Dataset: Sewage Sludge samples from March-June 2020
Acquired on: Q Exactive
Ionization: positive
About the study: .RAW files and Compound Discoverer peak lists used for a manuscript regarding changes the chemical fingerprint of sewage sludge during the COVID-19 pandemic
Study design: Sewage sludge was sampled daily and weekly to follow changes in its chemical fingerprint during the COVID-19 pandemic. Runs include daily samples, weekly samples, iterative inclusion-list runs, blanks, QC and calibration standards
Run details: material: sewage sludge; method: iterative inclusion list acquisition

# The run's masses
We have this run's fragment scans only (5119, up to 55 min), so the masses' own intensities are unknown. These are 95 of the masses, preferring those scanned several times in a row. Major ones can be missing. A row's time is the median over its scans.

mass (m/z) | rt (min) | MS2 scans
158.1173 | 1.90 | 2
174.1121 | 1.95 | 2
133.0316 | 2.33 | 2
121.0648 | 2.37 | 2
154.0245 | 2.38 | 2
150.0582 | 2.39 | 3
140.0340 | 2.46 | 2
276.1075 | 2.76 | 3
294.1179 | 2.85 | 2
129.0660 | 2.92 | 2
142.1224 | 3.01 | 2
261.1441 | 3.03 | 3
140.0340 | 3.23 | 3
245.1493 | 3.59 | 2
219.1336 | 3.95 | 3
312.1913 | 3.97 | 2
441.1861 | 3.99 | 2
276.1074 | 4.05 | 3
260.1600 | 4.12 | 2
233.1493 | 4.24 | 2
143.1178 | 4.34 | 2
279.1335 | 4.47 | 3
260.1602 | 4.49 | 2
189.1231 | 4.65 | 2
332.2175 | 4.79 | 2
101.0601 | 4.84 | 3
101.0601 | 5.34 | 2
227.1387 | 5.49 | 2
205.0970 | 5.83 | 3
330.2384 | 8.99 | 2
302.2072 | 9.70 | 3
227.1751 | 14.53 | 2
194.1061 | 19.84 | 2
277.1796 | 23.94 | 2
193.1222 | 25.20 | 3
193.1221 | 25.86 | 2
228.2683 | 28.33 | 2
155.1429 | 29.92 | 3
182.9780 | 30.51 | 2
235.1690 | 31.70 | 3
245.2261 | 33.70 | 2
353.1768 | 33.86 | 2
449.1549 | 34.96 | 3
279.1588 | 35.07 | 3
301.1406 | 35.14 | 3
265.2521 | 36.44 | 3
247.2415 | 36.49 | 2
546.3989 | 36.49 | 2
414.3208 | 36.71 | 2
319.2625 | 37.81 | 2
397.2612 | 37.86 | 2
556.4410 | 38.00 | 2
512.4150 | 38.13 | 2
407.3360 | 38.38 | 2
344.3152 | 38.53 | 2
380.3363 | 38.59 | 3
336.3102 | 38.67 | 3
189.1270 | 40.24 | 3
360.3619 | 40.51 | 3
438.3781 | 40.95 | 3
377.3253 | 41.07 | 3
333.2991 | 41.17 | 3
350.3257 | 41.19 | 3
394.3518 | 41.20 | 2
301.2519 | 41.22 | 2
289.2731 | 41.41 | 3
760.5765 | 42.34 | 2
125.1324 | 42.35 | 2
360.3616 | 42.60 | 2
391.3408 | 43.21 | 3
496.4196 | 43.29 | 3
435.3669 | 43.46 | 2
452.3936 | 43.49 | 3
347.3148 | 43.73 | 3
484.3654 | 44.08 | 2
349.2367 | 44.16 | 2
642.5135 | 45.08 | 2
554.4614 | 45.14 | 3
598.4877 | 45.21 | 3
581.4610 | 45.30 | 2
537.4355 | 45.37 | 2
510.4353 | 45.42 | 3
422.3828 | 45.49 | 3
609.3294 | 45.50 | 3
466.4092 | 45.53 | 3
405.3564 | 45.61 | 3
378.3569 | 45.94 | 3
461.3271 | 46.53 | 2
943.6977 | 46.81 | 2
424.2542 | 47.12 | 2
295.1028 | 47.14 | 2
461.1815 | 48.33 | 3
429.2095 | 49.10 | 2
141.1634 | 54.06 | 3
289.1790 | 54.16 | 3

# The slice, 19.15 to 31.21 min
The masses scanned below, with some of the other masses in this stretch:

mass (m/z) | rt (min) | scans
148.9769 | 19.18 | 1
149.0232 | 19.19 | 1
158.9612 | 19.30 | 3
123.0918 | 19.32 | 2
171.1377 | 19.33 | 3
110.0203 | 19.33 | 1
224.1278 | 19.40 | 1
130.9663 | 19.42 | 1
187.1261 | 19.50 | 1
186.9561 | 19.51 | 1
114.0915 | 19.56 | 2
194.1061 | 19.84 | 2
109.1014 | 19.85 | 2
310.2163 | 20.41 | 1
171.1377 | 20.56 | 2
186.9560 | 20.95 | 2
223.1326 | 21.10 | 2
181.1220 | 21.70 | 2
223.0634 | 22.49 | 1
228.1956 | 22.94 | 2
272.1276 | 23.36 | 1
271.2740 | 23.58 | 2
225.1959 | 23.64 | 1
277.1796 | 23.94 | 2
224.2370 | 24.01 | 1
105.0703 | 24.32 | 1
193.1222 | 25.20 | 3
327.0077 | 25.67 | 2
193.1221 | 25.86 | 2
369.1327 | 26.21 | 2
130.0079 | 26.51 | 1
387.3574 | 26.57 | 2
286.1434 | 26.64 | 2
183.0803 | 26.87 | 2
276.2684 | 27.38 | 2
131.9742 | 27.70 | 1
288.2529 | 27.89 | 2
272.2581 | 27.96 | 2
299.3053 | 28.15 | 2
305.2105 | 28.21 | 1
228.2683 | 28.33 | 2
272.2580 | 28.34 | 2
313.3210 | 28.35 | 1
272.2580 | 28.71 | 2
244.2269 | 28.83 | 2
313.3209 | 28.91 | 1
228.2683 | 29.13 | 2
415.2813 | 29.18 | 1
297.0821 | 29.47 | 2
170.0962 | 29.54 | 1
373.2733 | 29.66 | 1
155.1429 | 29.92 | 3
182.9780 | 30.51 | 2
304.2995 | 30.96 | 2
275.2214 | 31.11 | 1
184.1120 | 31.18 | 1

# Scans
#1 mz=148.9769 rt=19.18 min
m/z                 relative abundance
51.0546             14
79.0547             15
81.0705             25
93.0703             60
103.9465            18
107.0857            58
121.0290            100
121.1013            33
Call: Unknown.

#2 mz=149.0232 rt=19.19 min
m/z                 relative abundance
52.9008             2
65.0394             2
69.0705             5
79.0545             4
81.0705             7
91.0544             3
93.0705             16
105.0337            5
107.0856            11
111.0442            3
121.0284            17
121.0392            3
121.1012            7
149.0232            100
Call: Ion formula C8H5O3+; adduct and structure open.

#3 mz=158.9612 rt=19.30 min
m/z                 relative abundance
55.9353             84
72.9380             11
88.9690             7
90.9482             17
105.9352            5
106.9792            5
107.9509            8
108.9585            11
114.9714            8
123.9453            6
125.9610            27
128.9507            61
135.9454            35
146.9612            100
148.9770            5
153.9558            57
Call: Reads as inorganic or metal-containing ion.

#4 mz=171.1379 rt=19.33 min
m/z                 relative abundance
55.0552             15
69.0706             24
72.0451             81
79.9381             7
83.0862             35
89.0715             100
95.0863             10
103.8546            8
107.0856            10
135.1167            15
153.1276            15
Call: C10H19O2+; most likely C10H18O2 as [M+H]+. No structure assigned.

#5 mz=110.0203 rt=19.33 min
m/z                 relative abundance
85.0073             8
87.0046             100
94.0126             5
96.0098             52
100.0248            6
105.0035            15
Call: Reads as inorganic or metal-containing ion.

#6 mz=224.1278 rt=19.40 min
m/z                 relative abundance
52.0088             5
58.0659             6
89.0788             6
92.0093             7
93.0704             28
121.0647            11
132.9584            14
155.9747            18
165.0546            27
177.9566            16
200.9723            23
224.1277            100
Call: Best ion formula, uncertain: C12H18NO3+.

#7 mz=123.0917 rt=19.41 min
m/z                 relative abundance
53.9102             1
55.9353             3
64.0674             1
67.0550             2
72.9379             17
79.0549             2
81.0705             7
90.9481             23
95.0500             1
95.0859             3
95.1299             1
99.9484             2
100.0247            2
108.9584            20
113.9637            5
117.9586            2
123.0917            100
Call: Best ion formula, uncertain: C7H11N2+. The call may need more than this one scan.

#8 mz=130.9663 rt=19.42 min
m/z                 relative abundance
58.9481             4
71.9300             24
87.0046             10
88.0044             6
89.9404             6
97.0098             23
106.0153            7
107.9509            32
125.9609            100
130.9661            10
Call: Reads as inorganic or metal-containing ion.

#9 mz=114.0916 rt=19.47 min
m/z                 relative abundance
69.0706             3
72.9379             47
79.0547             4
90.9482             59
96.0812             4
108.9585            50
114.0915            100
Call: Best ion formula, uncertain: C6H12NO+. Some main peaks are unassigned, so the spectrum may be mixed.

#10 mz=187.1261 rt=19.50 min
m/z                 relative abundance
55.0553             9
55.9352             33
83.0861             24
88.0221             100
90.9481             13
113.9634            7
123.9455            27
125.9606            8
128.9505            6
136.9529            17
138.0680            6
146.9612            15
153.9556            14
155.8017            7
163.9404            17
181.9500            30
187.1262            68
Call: Ion formula C9H19N2S+; adduct and structure open. A better scan would help confirm this.

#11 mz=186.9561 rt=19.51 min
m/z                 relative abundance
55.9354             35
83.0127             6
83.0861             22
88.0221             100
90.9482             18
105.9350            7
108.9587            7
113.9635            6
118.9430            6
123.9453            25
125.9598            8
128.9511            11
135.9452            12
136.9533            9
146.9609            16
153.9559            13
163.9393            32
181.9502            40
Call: Reads as inorganic or metal-containing ion.

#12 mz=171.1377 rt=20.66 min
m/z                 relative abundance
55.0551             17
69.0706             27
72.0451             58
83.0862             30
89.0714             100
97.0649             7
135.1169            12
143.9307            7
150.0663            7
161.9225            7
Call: C10H19O2+; most likely C10H18O2 as [M+H]+. No structure assigned.

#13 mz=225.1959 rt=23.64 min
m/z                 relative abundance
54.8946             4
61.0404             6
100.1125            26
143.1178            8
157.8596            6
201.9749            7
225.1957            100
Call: [M+H]+ of C13H24N2O; best candidate, uncertain: Dicyclohexylurea, O=C(NC1CCCCC1)NC1CCCCC1. Class: Organic carbonic acids and derivatives.
Structure candidates for C13H24N2O [M+H]+, most likely first: Dicyclohexylurea, O=C(NC1CCCCC1)NC1CCCCC1, p=0.62; something else, p=0.38
Peak formulas, by exact mass: 100.1125 C6H14N+ (C7H11NO lost); 143.1178 C7H15N2O+ (C6H10 lost); 225.1957 C13H25N2O+ precursor

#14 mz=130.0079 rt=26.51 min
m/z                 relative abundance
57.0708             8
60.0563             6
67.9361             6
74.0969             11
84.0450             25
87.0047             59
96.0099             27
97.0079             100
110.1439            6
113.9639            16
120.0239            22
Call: Unknown.

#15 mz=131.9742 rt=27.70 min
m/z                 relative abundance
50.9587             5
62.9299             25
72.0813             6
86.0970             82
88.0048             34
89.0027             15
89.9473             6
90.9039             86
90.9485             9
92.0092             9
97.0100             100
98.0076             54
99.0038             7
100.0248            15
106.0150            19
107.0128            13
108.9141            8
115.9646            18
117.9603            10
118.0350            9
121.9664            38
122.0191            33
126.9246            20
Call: Not annotated.

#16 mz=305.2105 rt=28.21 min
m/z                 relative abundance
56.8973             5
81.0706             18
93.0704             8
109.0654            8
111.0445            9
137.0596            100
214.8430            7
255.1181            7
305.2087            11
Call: C19H29O3+; most likely C19H28O3 as [M+H]+. No structure assigned. A better scan would help confirm this.
Structure candidates for C19H28O3 [M+H]+, most likely first: [8]-Shogaol, CCCCCCCC=CC(=O)CCc1ccc(O)c(OC)c1, p=0.29; 1-(4-hydroxy-3-methoxyphenyl)-10-methylundec-8-en-3-one, COc1cc(CCC(=O)CCCCC=CC(C)C)ccc1O, p=0.06; 1-(4-hydroxy-3-methoxyphenyl)dodec-3-en-5-one, CCCCCCCC(=O)C=CCCc1ccc(O)c(OC)c1, p=0.04; something else, p=0.61
Peak formulas, by exact mass: 81.0706 C6H9+; 93.0704 C7H9+; 109.0654 C7H9O+ (C12H20O2 lost); 111.0445 C6H7O2+ (C13H22O lost); 137.0596 C8H9O2+ (C11H20O lost); 305.2087 C19H29O3+ precursor

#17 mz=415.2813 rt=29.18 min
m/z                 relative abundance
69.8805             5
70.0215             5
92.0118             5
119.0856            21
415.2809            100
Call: Best ion formula, uncertain: C24H40NaO4+.
Peak formulas, by exact mass: 119.0856 C9H11+; 415.2809 C24H40NaO4+ precursor

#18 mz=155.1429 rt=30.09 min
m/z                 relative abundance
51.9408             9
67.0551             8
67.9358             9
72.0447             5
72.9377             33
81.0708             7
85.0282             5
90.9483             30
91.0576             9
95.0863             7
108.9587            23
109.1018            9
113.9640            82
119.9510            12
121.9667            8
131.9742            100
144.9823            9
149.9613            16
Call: C10H19O+; most likely C10H18O as [M+H]+. No structure assigned. Some main peaks are unassigned, so the spectrum may be mixed.

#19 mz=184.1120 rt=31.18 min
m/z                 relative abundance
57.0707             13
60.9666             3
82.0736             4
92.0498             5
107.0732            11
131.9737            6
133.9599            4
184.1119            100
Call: C13H14N+; most likely C13H13N as [M+H]+. No structure assigned.
Structure candidates for C13H13N [M+H]+, most likely first: 3-Methyl-N-phenylaniline, Cc1cccc(Nc2ccccc2)c1, p=0.09; 3-[4-(2-methylpropyl)phenyl]prop-2-ynenitrile, CC(C)Cc1ccc(C#CC#N)cc1, p=0.04; something else, p=0.87
Peak formulas, by exact mass: 57.0707 C4H9+ (C9H5N lost); 92.0498 C6H6N+ (C7H8 lost); 107.0732 C7H9N+•; 184.1119 C13H14N+ precursor

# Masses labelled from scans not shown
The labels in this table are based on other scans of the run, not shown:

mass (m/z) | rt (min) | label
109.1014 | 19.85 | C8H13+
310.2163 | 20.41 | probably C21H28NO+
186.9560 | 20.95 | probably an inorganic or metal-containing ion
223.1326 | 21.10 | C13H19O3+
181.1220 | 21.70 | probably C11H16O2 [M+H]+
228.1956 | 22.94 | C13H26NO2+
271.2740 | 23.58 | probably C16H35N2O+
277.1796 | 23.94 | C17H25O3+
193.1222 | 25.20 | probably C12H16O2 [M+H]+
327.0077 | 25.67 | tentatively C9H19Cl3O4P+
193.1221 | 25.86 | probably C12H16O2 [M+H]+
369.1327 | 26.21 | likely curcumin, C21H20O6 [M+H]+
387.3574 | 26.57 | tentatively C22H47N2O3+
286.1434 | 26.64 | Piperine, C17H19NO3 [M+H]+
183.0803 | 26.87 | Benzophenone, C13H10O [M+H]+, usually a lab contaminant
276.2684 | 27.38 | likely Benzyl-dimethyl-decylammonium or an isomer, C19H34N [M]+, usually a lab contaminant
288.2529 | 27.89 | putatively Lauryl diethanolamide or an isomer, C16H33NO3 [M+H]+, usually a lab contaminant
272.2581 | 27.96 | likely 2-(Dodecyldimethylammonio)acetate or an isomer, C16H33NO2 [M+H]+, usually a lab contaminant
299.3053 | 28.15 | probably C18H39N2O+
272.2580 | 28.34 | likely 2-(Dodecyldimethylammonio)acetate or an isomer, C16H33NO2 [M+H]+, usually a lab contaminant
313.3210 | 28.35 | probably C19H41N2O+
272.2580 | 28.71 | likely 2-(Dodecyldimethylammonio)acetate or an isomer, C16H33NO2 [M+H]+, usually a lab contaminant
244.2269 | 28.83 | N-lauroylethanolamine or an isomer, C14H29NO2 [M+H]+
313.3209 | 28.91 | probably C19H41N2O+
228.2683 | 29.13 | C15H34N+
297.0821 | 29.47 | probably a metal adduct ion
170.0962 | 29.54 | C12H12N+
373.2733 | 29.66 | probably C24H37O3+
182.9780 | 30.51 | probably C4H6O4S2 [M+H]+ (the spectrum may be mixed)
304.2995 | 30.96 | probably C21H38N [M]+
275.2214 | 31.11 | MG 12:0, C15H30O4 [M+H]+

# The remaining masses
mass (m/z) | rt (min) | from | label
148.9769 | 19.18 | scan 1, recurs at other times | unlabelled (perhaps background, or a peak's tail)
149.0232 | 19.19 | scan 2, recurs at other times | probably C8H5O3+ (perhaps background, or a peak's tail)
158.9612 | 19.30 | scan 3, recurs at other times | probably an inorganic or metal-containing ion (perhaps background, or a peak's tail)
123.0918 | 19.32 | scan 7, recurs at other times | tentatively C7H11N2+ (perhaps background, or a peak's tail)
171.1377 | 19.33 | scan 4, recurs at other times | probably C10H18O2 [M+H]+ (perhaps background, or a peak's tail)
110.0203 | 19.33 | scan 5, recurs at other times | probably an inorganic or metal-containing ion (perhaps background, or a peak's tail)
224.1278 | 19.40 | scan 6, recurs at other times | tentatively C12H18NO3+ (perhaps background, or a peak's tail)
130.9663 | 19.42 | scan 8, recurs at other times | probably an inorganic or metal-containing ion (perhaps background, or a peak's tail)
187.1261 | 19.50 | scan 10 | probably C9H19N2S+
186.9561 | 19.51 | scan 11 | probably an inorganic or metal-containing ion
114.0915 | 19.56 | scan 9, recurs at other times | tentatively C6H12NO+ (the spectrum may be mixed) (perhaps background, or a peak's tail)
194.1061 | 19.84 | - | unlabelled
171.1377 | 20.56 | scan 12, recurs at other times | probably C10H18O2 [M+H]+ (perhaps background, or a peak's tail)
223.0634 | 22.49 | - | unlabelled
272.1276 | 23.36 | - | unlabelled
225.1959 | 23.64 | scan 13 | tentatively Dicyclohexylurea, C13H24N2O [M+H]+, usually a lab contaminant
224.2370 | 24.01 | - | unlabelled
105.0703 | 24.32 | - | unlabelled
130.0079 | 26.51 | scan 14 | unlabelled
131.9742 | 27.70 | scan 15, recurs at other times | unlabelled (perhaps background, or a peak's tail)
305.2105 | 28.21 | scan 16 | probably C19H28O3 [M+H]+
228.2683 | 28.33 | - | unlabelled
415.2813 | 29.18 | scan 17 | tentatively C24H40NaO4+
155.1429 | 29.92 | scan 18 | probably C10H18O [M+H]+ (the spectrum may be mixed)
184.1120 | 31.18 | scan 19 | probably C13H13N [M+H]+